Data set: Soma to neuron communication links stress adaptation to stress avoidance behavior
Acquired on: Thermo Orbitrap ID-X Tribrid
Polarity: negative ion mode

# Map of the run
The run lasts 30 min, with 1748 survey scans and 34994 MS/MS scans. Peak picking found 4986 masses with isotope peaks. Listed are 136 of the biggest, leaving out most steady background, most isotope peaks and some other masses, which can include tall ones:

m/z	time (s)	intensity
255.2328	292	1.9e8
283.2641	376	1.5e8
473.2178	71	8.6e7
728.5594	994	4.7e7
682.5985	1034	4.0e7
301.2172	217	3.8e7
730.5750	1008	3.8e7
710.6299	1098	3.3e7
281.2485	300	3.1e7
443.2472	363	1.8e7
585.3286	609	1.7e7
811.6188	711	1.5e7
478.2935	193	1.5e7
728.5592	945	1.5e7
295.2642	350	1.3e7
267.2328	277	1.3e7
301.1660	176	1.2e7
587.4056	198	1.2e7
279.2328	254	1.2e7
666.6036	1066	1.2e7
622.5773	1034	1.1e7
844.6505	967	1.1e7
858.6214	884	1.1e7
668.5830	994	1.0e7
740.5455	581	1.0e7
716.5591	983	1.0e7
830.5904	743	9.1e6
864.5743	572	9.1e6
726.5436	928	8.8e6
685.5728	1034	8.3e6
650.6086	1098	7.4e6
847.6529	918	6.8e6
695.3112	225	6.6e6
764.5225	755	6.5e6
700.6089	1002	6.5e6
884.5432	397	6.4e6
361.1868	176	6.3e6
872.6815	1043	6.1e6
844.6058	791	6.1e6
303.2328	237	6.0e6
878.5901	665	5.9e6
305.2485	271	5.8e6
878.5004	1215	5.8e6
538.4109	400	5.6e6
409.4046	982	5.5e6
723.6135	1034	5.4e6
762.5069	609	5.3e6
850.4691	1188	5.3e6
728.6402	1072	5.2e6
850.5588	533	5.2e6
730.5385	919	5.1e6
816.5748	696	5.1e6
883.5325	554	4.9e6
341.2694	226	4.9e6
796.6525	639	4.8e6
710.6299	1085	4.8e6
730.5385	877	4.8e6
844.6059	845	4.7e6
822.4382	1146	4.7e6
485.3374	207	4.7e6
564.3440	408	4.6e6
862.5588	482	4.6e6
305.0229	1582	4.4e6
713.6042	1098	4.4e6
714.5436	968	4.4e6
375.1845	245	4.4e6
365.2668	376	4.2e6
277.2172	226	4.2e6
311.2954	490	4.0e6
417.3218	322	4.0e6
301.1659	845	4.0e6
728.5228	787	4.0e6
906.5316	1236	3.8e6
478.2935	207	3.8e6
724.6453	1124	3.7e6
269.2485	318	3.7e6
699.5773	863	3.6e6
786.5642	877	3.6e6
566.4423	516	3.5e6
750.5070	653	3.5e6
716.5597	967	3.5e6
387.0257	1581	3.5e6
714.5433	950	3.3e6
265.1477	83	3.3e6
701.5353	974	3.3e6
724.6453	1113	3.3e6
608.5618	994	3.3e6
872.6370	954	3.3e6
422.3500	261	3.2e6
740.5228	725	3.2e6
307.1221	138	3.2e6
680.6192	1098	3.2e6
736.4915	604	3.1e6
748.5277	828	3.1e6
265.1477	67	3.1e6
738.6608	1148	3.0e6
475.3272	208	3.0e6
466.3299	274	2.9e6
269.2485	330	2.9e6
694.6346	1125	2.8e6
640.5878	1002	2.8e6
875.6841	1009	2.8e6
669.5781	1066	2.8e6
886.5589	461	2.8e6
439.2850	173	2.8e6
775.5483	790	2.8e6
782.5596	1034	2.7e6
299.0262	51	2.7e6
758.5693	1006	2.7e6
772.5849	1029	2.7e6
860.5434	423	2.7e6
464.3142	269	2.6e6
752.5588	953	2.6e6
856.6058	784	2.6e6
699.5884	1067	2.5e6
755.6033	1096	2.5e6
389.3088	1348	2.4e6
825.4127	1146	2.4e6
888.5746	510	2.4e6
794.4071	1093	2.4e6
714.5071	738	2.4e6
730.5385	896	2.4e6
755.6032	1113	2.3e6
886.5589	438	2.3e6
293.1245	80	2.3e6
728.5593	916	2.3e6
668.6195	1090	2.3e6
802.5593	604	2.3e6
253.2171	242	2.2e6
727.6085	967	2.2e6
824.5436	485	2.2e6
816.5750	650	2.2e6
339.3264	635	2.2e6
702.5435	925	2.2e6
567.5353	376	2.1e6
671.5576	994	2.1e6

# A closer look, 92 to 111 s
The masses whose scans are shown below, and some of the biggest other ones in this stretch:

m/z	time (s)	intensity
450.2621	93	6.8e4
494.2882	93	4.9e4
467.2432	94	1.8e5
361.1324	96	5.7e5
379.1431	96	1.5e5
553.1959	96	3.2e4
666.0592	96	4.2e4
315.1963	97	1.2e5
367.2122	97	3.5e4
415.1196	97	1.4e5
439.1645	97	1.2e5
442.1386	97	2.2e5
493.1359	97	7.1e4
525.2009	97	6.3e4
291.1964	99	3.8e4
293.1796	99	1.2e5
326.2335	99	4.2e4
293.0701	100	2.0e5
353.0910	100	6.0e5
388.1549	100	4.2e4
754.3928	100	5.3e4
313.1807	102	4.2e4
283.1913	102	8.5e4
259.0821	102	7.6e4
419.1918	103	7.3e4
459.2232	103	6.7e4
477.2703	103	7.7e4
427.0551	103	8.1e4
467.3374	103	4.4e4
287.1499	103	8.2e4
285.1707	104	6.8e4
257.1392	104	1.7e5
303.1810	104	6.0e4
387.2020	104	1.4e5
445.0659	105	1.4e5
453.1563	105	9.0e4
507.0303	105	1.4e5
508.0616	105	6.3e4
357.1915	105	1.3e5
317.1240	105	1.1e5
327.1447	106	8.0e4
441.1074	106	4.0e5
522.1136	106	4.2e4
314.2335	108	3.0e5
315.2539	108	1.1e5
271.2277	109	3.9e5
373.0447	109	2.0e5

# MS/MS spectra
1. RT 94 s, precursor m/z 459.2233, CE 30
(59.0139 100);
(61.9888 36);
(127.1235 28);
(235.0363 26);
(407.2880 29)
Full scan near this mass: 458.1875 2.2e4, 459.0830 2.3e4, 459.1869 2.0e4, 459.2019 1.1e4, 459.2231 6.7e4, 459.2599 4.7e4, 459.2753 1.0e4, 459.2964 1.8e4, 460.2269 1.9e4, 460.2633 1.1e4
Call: The ion is C22H35O10-. This scan alone may not settle the call. Much of the strong signal is not assigned to this ion. The spectrum may be mixed.

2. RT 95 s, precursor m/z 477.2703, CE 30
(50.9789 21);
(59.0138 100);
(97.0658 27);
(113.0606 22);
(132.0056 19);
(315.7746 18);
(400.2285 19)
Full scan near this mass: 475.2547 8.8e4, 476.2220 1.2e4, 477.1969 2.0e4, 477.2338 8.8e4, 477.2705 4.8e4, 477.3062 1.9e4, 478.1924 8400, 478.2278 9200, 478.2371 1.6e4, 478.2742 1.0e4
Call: Tentative composition C23H41O10-. Another ion of the same compound would help confirm this. The spectrum may be mixed.
Fragment ions:
  113.0606 = C6H9O2-
  97.0658 = C6H9O-
  59.0138 = C2H3O2-

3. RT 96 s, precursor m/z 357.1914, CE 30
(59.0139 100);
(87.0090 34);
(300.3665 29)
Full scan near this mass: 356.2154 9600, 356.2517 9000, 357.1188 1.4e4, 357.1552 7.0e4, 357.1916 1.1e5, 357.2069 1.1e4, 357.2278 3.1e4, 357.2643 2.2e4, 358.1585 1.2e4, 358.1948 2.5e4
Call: The ion is C18H29O7-.
Fragment ions:
  87.0090 = C3H3O3-
  59.0139 = C2H3O2-

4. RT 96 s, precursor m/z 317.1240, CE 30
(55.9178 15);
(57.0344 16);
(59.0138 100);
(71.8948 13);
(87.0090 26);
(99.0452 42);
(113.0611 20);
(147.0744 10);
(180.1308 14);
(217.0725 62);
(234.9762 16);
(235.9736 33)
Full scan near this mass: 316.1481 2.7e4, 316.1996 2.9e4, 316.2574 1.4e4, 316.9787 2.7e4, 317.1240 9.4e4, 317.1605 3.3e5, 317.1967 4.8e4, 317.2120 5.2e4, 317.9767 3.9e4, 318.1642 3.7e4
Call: The ion is C14H21O8-. This scan alone may not settle the call. The spectrum may be mixed.
Fragment ions:
  217.0725 = C9H13O6-
  113.0611 = C6H9O2-
  99.0452 = C5H7O2-
  87.0090 = C3H3O3-
  59.0138 = C2H3O2-
  57.0344 = C3H5O-

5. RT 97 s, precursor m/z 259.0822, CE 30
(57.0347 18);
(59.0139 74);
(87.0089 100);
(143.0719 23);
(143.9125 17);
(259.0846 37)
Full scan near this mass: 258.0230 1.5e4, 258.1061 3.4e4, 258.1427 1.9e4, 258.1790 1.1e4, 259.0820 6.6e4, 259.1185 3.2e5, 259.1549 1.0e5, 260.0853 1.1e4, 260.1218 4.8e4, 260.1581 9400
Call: The ion is C11H15O7-.
Fragment ions:
  259.0846 = C11H15O7- precursor
  143.0719 = C7H11O3-
  87.0089 = C3H3O3-
  59.0139 = C2H3O2-
  57.0347 = C3H5O-

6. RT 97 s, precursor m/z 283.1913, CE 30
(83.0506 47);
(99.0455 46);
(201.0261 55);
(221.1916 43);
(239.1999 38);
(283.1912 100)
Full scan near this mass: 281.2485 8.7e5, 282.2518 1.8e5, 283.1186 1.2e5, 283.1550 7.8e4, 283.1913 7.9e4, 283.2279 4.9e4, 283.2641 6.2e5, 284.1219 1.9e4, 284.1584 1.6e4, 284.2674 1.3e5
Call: The ion is C16H27O4-. This scan alone may not settle the call. The spectrum may be mixed.
Fragment ions:
  283.1912 = C16H27O4- precursor
  221.1916 = C15H25O-
  99.0455 = C5H7O2-
  83.0506 = C5H7O-

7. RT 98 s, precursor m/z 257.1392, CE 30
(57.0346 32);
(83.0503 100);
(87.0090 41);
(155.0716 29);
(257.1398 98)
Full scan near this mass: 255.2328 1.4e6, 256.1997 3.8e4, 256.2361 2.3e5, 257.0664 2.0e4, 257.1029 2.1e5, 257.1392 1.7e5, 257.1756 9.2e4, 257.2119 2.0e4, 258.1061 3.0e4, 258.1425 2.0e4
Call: The ion is C13H21O5-.
Fragment ions:
  257.1398 = C13H21O5- precursor
  155.0716 = C8H11O3-
  87.0090 = C3H3O3-
  83.0503 = C5H7O-
  57.0346 = C3H5O-

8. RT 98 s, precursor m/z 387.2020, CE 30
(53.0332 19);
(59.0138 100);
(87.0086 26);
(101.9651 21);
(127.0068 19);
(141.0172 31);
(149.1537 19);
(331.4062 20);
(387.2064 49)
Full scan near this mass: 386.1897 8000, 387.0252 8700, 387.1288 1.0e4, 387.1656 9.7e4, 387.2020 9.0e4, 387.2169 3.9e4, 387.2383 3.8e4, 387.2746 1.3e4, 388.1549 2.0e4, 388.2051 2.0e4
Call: Tentative composition C19H31O8-. This scan alone may not settle the call. The spectrum may be mixed.

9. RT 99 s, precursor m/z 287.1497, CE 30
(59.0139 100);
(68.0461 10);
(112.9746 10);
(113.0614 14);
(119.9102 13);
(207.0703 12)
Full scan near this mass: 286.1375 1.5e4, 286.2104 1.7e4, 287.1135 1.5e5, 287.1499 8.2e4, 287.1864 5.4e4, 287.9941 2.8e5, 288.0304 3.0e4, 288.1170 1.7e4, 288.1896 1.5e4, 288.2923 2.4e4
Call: The ion is C14H23O6-.
Fragment ions:
  113.0614 = C6H9O2-
  59.0139 = C2H3O2-

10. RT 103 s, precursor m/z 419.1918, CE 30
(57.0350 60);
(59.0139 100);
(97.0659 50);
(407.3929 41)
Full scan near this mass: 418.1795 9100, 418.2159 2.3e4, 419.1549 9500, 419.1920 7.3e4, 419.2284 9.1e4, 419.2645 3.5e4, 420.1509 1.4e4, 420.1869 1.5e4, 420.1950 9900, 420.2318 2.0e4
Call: The ion is C19H31O10-.
Fragment ions:
  97.0659 = C6H9O-
  59.0139 = C2H3O2-
  57.0350 = C3H5O-

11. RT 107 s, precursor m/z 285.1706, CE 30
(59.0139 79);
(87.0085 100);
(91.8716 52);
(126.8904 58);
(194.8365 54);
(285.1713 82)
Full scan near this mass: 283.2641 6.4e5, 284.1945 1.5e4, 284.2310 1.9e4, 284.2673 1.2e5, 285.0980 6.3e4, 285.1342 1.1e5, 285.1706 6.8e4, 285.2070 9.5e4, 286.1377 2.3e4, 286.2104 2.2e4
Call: Tentative composition C15H25O5-. The spectrum may be mixed.
Fragment ions:
  285.1713 = C15H25O5- precursor
  87.0085 = C3H3O3-
  59.0139 = C2H3O2-

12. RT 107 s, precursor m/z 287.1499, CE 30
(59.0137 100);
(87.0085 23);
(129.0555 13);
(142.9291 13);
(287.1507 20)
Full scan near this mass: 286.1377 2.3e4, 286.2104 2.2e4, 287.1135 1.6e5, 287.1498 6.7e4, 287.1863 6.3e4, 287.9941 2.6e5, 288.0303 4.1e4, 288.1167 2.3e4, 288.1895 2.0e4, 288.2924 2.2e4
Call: The ion is C14H23O6-.
Fragment ions:
  287.1507 = C14H23O6- precursor
  129.0555 = C6H9O3-
  87.0085 = C3H3O3-
  59.0137 = C2H3O2-

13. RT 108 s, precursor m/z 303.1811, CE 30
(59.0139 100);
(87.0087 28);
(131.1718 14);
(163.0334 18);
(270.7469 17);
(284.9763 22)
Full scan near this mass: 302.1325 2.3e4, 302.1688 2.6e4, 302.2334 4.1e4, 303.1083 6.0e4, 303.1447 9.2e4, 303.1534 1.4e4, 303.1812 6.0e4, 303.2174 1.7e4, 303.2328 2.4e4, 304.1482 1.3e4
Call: The ion is C15H27O6-. This scan alone may not settle the call. The spectrum may be mixed.
Fragment ions:
  87.0087 = C3H3O3-
  59.0139 = C2H3O2-

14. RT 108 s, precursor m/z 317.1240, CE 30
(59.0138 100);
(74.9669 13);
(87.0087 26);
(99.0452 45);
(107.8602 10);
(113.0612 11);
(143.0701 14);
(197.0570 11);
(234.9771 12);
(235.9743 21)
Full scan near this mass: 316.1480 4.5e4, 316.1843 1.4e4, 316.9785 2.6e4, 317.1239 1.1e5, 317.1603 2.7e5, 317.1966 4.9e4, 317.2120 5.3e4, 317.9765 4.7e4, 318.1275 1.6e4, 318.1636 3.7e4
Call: The ion is C14H21O8-. This scan alone may not settle the call. The spectrum may be mixed.
Fragment ions:
  113.0612 = C6H9O2-
  99.0452 = C5H7O2-
  87.0087 = C3H3O3-
  59.0138 = C2H3O2-

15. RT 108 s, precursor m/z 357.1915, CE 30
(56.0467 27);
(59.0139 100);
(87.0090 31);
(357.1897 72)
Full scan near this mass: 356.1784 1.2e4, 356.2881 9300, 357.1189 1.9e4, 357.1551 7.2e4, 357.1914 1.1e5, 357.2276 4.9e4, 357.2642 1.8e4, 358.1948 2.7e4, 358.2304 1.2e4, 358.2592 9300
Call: The ion is C18H29O7-. This scan alone may not settle the call. The spectrum may be mixed.
Fragment ions:
  357.1897 = C18H29O7- precursor
  87.0090 = C3H3O3-
  59.0139 = C2H3O2-

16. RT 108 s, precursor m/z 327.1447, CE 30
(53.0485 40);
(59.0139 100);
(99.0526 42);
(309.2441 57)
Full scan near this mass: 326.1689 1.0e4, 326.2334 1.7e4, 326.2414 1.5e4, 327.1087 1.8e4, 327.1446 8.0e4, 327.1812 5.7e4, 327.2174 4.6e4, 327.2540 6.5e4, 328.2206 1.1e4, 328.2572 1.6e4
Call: Tentative composition C16H23O7-. The spectrum may be mixed.

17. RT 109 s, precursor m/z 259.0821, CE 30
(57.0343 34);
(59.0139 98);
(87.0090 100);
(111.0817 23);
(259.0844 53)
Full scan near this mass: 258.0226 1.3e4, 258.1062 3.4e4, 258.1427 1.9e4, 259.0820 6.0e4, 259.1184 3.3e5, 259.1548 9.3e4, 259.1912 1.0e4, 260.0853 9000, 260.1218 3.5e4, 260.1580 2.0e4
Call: The ion is C11H15O7-.
Fragment ions:
  259.0844 = C11H15O7- precursor
  111.0817 = C7H11O-
  87.0090 = C3H3O3-
  59.0139 = C2H3O2-
  57.0343 = C3H5O-

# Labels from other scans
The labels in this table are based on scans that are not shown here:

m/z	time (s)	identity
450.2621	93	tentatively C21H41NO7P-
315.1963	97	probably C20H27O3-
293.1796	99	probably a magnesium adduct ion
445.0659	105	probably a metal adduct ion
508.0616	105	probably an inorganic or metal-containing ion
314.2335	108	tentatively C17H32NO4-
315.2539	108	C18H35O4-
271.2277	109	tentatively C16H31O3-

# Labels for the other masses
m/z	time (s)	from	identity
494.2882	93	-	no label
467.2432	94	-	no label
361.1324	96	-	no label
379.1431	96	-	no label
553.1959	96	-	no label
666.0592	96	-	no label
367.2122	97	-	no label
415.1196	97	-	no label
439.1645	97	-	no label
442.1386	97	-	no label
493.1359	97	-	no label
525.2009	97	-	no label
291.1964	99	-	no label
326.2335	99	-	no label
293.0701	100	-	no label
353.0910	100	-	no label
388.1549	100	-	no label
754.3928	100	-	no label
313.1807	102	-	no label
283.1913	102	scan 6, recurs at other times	probably C16H27O4- (the spectrum may be mixed) (perhaps background, or a peak's tail)
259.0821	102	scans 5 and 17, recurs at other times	C11H15O7- (perhaps background, or a peak's tail)
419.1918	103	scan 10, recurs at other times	C19H31O10- (perhaps background, or a peak's tail)
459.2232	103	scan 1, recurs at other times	probably C22H35O10- (the spectrum may be mixed) (perhaps background, or a peak's tail)
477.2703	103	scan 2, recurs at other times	tentatively C23H41O10- (the spectrum may be mixed) (perhaps background, or a peak's tail)
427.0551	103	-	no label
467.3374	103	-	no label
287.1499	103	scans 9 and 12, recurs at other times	C14H23O6- (perhaps background, or a peak's tail)
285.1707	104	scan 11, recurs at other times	tentatively C15H25O5- (the spectrum may be mixed) (perhaps background, or a peak's tail)
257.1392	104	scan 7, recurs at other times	C13H21O5- (perhaps background, or a peak's tail)
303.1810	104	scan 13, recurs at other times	probably C15H27O6- (the spectrum may be mixed) (perhaps background, or a peak's tail)
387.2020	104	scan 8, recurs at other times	tentatively C19H31O8- (the spectrum may be mixed) (perhaps background, or a peak's tail)
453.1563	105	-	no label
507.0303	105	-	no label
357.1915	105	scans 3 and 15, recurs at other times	C18H29O7- (perhaps background, or a peak's tail)
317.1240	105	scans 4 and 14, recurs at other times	probably C14H21O8- (the spectrum may be mixed) (perhaps background, or a peak's tail)
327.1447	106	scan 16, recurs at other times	tentatively C16H23O7- (the spectrum may be mixed) (perhaps background, or a peak's tail)
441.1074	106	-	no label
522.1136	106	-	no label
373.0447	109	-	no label